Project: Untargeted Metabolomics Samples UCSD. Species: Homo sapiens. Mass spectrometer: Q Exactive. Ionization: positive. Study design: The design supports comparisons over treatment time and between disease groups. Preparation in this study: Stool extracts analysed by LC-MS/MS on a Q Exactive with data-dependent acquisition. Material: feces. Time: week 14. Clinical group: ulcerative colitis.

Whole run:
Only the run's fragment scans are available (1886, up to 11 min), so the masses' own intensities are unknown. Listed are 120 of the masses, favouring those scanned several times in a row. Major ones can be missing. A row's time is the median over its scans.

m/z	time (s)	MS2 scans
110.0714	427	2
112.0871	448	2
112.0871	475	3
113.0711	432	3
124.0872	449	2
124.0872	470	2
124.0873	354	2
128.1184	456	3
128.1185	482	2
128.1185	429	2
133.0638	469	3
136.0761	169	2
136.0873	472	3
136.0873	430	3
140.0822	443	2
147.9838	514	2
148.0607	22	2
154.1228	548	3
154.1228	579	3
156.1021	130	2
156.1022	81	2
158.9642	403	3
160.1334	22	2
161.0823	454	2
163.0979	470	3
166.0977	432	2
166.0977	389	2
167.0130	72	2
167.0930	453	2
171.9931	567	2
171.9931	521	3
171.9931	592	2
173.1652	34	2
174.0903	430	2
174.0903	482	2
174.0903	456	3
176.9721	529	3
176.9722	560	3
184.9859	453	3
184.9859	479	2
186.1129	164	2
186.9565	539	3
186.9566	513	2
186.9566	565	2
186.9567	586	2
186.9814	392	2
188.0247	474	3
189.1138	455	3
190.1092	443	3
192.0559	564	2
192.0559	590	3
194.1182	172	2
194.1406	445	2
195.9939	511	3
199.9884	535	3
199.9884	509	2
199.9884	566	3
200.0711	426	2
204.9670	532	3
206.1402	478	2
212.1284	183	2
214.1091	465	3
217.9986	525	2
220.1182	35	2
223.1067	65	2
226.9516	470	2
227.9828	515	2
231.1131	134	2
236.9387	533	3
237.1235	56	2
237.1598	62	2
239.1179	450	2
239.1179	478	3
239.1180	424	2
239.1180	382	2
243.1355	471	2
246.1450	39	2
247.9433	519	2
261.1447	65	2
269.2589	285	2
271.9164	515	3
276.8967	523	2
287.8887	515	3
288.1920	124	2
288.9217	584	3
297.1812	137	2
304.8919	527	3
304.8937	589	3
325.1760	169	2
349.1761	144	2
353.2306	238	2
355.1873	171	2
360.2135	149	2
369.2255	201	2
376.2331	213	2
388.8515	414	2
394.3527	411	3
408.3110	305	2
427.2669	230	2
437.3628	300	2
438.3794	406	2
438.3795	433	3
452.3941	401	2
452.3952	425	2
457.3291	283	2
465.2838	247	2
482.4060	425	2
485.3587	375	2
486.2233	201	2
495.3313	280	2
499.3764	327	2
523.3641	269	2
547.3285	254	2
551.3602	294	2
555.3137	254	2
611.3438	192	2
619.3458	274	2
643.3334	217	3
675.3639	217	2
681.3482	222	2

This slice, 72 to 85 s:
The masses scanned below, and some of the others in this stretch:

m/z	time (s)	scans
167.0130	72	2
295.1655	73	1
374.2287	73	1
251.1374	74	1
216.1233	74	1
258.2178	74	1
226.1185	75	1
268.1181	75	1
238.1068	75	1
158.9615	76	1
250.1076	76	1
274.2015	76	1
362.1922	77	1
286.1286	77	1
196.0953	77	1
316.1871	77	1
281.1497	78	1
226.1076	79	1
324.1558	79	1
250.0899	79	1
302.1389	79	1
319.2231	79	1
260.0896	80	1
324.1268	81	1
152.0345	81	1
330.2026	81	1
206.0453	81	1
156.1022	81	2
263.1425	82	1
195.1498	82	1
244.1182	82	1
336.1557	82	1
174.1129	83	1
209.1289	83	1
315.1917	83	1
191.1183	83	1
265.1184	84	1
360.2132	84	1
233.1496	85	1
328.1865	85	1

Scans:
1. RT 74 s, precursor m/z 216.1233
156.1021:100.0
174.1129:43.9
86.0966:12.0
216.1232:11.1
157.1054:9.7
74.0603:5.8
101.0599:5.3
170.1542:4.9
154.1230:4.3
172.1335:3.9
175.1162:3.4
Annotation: Composition C10H18NO4+; not identified further.

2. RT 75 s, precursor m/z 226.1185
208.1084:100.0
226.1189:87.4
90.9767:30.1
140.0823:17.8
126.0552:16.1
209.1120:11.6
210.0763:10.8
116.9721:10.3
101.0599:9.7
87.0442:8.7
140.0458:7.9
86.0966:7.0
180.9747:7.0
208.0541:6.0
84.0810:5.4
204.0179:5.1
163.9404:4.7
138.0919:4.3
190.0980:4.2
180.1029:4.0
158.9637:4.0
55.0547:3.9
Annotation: Ion C10H16N3O3+, likely [M+H]+ of C10H15N3O3; structure open.
Chance of each structure for C10H15N3O3 [M+H]+:
- O=C(O)CCCn1nc2n(c1=O)CCCC2 7%
- 4-[(4-methoxy-6-methylpyrimidin-2-yl)amino]butanoic acid, COc1cc(C)nc(NCCCC(=O)O)n1 7%
- not listed 86%

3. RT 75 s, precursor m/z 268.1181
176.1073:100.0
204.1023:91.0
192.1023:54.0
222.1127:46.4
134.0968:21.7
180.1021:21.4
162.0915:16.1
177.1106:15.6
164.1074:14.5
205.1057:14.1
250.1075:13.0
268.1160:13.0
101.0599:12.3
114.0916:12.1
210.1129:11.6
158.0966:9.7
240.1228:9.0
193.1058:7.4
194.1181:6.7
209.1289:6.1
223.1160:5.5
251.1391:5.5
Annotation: Composition C13H18NO5+; not identified further.

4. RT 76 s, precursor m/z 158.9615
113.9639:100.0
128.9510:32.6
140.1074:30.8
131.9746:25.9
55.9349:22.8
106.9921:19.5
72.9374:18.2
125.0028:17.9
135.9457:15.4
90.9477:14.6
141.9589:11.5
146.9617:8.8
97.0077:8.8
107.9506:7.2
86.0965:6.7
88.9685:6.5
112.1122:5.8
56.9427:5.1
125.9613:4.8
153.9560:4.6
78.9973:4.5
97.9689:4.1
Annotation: Likely salt cluster ion.

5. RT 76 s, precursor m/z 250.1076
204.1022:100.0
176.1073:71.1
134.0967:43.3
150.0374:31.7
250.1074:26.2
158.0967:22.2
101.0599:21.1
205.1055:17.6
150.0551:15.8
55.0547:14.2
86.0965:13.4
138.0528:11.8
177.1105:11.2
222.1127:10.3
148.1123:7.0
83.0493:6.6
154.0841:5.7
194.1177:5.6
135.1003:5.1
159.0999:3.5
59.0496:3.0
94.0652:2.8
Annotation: Composition C13H16NO4+; not identified further.

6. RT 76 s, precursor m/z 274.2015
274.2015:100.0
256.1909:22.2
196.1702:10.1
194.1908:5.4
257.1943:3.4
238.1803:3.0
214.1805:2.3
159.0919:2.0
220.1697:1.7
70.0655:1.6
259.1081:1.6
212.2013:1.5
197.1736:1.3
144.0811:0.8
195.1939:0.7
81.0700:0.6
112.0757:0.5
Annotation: Ion C14H28NO4+, likely [M+H]+ of C14H27NO4; structure open.

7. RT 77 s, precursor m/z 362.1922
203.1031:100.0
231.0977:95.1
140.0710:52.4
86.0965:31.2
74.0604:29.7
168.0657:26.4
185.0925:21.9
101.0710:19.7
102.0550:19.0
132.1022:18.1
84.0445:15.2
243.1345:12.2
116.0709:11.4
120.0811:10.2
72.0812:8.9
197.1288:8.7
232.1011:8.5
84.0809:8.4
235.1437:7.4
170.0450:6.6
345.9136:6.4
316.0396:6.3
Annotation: Ion C15H28N3O7+, likely [M+H]+ of C15H27N3O7; structure open. Likely class: Polypeptides.
Chance of each structure for C15H27N3O7 [M+H]+:
- Thr-Glu-Leu, CC(C)CC(NC(=O)C(CCC(=O)O)NC(=O)C(N)C(C)O)C(=O)O 25%
- Thr-Glu-Ile, CCC(C)C(NC(=O)C(CCC(=O)O)NC(=O)C(N)C(C)O)C(=O)O 9%
- not listed 66%

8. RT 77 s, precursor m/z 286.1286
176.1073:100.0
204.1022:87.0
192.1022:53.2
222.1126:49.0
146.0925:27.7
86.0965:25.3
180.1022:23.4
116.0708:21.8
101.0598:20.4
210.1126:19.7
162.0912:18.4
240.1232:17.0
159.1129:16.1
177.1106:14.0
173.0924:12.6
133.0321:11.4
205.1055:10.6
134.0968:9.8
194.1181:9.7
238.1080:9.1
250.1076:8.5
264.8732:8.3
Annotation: Ion C13H20NO6+, likely [M+H]+ of C13H19NO6; structure open.

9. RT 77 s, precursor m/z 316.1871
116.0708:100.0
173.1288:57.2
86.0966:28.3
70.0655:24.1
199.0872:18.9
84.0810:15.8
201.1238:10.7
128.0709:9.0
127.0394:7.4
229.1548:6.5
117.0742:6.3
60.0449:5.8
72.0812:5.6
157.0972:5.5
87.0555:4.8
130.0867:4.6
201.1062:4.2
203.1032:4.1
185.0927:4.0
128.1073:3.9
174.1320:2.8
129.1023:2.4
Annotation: Tentatively Ser-Leu-Pro, CC(C)CC(NC(=O)C(N)CO)C(=O)N1CCCC1C(=O)O or a related isomer (C14H25N3O5, [M+H]+). Likely class: Carboxylic acids and derivatives.
Chance of each structure for C14H25N3O5 [M+H]+:
- Ser-Leu-Pro, CC(C)CC(NC(=O)C(N)CO)C(=O)N1CCCC1C(=O)O 8%
- Ser-Ile-Pro, CCC(C)C(NC(=O)C(N)CO)C(=O)N1CCCC1C(=O)O 4%
- not listed 88%

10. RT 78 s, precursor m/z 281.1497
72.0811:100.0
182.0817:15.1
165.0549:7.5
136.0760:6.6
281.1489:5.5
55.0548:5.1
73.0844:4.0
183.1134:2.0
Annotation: Putatively Val-Tyr (C14H20N2O4, [M+H]+): CC(C)C(N)C(=O)NC(Cc1ccc(O)cc1)C(=O)O. Class: Organic acids and derivatives / Carboxylic acids and derivatives.

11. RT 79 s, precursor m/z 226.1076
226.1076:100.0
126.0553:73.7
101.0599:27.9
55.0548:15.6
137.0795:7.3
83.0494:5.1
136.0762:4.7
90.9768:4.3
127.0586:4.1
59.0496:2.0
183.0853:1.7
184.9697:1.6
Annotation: Tentative composition C11H16NO4+.

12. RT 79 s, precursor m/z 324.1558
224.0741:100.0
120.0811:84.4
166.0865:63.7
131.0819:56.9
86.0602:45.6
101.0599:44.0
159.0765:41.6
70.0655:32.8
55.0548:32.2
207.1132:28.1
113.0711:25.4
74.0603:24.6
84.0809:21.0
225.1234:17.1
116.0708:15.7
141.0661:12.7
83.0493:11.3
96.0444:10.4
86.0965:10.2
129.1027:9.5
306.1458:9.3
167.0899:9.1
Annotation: Composition C15H22N3O5+; not identified further.

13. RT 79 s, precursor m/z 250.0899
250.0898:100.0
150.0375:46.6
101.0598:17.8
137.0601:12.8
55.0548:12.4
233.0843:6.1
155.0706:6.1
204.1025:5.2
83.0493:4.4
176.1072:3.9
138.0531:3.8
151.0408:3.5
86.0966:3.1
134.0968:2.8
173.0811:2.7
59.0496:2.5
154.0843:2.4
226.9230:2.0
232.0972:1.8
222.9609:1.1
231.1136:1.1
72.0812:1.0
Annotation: Ion C13H16NO2S+, likely [M]+ of C13H16NO2S; structure open.
Chance of each structure for C13H16NO2S [M]+:
- 5-(2-methyl-1,3-benzothiazol-3-ium-3-yl)pentanoic acid, Cc1sc2ccccc2[n+]1CCCCC(=O)O 48%
- not listed 52%

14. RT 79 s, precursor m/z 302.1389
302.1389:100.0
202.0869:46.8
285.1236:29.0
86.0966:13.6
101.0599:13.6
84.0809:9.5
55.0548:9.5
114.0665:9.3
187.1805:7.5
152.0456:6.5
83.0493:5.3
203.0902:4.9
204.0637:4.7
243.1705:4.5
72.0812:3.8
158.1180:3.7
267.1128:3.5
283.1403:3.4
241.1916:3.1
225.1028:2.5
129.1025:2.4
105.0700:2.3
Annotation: Tentative composition C17H20NO4+. This spectrum alone may not be enough to confirm it.
Chance of each structure for C17H19NO4 [M+H]+:
- CC(=O)C(=Cc1ccc2c(c1)OCO2)C(=O)N1CCCCC1 (in silico) 11%
- not listed 89%

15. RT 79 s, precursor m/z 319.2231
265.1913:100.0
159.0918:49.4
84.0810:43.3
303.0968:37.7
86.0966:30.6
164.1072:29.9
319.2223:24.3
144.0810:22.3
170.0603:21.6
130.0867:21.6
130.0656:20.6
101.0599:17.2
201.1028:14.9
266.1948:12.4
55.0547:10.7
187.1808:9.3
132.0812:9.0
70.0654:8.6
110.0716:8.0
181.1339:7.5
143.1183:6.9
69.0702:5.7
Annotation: Mass differences fit 3 H2O to 265.1913. Tentative composition C15H31N2O5+. This spectrum alone may not be enough to confirm it.

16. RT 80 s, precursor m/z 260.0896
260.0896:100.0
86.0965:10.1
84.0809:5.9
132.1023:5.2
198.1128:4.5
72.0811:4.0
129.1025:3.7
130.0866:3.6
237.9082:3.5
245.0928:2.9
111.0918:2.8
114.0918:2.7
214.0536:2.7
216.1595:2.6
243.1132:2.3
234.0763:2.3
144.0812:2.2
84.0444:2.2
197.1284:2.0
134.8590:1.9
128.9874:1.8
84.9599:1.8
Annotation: Composition C12H15NNaO4+; not identified further. Another ion of the same compound would help confirm this.

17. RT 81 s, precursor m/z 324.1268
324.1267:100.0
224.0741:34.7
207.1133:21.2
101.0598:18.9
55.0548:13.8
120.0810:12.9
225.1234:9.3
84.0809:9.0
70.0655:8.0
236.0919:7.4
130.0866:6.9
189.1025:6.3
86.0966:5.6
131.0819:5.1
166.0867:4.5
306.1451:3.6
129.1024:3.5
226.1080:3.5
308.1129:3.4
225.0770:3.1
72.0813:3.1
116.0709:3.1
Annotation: By mass alone: 120.0810 C8H10N+, 101.0598 C5H9O2+, 84.0809 C5H10N+, 70.0655 C4H8N+, 55.0548 C4H7+. Often a marker: 120.0810 (phenylalanine immonium), 84.0809 (lysine or pipecolate immonium), 70.0655 (proline immonium); isomers are possible. Formula: undetermined. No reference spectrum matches.

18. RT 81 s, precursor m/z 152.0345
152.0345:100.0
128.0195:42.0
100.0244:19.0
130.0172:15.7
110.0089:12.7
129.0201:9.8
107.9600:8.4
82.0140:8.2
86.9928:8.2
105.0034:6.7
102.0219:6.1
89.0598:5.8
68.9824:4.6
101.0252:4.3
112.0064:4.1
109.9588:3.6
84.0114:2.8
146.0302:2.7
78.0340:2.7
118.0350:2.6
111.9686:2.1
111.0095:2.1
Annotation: Tentative composition C7H6NO3+. Possibly formed in the source.

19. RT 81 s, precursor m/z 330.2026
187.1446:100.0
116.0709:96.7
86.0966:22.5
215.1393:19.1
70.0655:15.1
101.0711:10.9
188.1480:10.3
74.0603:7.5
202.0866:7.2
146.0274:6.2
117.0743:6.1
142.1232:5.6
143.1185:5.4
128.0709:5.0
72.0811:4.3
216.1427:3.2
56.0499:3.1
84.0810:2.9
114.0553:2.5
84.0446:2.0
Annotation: Ion C15H28N3O5+, likely [M+H]+ of C15H27N3O5; structure open.
Chance of each structure for C15H27N3O5 [M+H]+:
- Thr-Ile-Pro, CCC(C)C(NC(=O)C(N)C(C)O)C(=O)N1CCCC1C(=O)O 17%
- Thr-Leu-Pro, CC(C)CC(NC(=O)C(N)C(C)O)C(=O)N1CCCC1C(=O)O 9%
- not listed 74%

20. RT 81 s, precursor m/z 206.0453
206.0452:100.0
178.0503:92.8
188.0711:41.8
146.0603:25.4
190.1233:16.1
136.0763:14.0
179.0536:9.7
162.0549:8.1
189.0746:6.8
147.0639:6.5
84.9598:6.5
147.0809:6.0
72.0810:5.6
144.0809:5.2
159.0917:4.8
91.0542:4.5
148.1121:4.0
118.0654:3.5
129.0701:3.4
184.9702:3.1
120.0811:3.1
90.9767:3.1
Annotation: Mass differences fit CO to 178.0503. Likely xanthurenic acid, O=C(O)c1cc(O)c2cccc(O)c2n1 (C10H7NO4, [M+H]+). Likely class: Quinolines and derivatives.
Chance of each structure for C10H7NO4 [M+H]+:
- xanthurenic acid, O=C(O)c1cc(O)c2cccc(O)c2n1 72%
- not listed 28%

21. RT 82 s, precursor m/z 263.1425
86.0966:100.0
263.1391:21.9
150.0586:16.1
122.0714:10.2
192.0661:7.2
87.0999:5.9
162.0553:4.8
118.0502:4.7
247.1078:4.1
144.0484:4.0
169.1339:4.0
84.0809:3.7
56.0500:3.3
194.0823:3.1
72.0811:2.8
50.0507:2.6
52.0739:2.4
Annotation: Likely Leu-met, CSCCC(NC(=O)C(N)CC(C)C)C(=O)O or a close isomer (C11H22N2O3S, [M+H]+).
Chance of each structure for C11H22N2O3S [M+H]+:
- Leu-met, CSCCC(NC(=O)C(N)CC(C)C)C(=O)O 42%
- H-Ile-Met-OH, CCC(C)C(N)C(=O)NC(CCSC)C(=O)O 8%
- not listed 50%

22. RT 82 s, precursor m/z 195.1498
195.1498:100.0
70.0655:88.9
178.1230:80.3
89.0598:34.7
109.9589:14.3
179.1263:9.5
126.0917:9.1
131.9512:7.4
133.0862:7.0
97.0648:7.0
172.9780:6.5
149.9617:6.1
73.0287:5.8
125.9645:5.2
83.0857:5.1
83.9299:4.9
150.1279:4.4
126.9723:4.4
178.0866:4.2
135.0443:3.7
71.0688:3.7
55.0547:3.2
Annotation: Mass differences fit NH3 to 178.1230. Tentative composition C11H19N2O+. This spectrum alone may not be enough to confirm it.

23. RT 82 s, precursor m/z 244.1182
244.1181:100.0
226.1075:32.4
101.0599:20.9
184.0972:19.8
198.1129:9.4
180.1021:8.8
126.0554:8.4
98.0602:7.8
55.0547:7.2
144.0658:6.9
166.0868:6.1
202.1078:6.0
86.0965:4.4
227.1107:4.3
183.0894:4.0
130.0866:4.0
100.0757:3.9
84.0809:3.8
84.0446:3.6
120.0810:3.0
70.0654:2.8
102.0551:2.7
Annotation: Composition C11H18NO5+; not identified further.

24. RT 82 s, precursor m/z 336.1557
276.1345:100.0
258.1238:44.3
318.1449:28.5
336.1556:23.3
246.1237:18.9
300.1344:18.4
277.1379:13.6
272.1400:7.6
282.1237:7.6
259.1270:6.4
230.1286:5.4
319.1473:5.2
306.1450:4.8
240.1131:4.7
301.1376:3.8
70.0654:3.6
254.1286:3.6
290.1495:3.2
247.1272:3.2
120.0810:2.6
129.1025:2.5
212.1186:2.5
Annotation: Ion C16H22N3O5+, likely [M+H]+ of C16H21N3O5; structure open.

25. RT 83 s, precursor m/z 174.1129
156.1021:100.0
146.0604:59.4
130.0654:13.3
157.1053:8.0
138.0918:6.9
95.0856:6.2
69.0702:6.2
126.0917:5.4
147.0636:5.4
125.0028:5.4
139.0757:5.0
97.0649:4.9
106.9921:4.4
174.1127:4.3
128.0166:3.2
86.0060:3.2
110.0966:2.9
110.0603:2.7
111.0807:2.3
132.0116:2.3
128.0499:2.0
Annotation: Mass differences fit H2O to 156.1021. Tentative composition C8H16NO3+.

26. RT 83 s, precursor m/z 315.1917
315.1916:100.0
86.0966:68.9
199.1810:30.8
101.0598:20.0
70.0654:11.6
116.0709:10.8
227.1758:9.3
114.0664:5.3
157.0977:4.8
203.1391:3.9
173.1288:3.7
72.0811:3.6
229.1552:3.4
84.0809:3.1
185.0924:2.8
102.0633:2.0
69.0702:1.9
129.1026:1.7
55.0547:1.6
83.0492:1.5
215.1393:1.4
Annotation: Tentative composition C15H27N2O5+. Another ion of the same compound would help confirm this.

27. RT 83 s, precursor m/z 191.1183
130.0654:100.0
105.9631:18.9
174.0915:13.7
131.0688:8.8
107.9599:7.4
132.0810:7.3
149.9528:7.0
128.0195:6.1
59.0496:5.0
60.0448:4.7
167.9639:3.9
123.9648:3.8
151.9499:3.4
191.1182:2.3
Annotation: Mass differences fit NH3 to 174.0915. Likely Tryptophanol, NC(CO)Cc1c[nH]c2ccccc12 (C11H14N2O, [M+H]+).
Chance of each structure for C11H14N2O [M+H]+:
- Tryptophanol, NC(CO)Cc1c[nH]c2ccccc12 71%
- not listed 29%

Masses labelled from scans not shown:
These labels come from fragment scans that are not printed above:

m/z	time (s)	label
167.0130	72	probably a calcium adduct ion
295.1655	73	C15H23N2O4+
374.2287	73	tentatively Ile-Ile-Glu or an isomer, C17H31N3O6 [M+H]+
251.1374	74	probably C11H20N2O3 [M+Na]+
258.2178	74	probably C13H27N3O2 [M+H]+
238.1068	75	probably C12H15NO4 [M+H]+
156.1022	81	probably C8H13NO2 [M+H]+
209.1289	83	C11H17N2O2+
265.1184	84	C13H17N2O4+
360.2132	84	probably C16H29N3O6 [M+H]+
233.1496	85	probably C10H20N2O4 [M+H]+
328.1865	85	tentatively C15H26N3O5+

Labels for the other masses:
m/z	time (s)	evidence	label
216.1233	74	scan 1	C10H18NO4+
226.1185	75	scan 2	probably C10H15N3O3 [M+H]+
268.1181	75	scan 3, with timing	probably [M+H-H2O]+ of the molecule that gives 286.1286 (C13H19NO6)
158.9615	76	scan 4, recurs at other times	probably a salt cluster ion (perhaps background, or a peak's tail)
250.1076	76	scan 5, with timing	probably [M+H-2H2O]+ of the molecule that gives 286.1286 (C13H19NO6)
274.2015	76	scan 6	probably C14H27NO4 [M+H]+
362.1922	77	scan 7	probably C15H27N3O7 [M+H]+
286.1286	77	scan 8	probably C13H19NO6 [M+H]+
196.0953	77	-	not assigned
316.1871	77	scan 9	tentatively Ser-Leu-Pro or an isomer, C14H25N3O5 [M+H]+
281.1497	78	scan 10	putatively Val-Tyr, C14H20N2O4 [M+H]+
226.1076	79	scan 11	tentatively C11H16NO4+
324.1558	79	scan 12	C15H22N3O5+
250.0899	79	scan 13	probably C13H16NO2S [M]+
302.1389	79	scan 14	tentatively C17H20NO4+
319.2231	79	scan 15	tentatively C15H31N2O5+
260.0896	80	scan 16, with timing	probably [M+Na]+ of the molecule that gives 238.1068 (C12H15NO4)
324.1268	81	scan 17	not assigned
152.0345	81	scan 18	tentatively C7H6NO3+
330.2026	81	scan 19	probably C15H27N3O5 [M+H]+
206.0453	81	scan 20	likely xanthurenic acid, C10H7NO4 [M+H]+
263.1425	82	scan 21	likely Leu-met or an isomer, C11H22N2O3S [M+H]+
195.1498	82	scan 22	tentatively C11H19N2O+
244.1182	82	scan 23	C11H18NO5+
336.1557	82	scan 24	probably C16H21N3O5 [M+H]+
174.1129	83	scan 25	tentatively C8H16NO3+
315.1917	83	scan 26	tentatively C15H27N2O5+
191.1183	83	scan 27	likely Tryptophanol, C11H14N2O [M+H]+

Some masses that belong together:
- At 75 s, 2 masses probably come from one molecule, C12H15NO4: 238.1068 [M+H]+ and 260.0896 [M+Na]+.
- At 77 s, 3 masses probably come from one molecule, C13H19NO6: 286.1286 [M+H]+, 268.1181 [M+H-H2O]+ and 250.1076 [M+H-2H2O]+.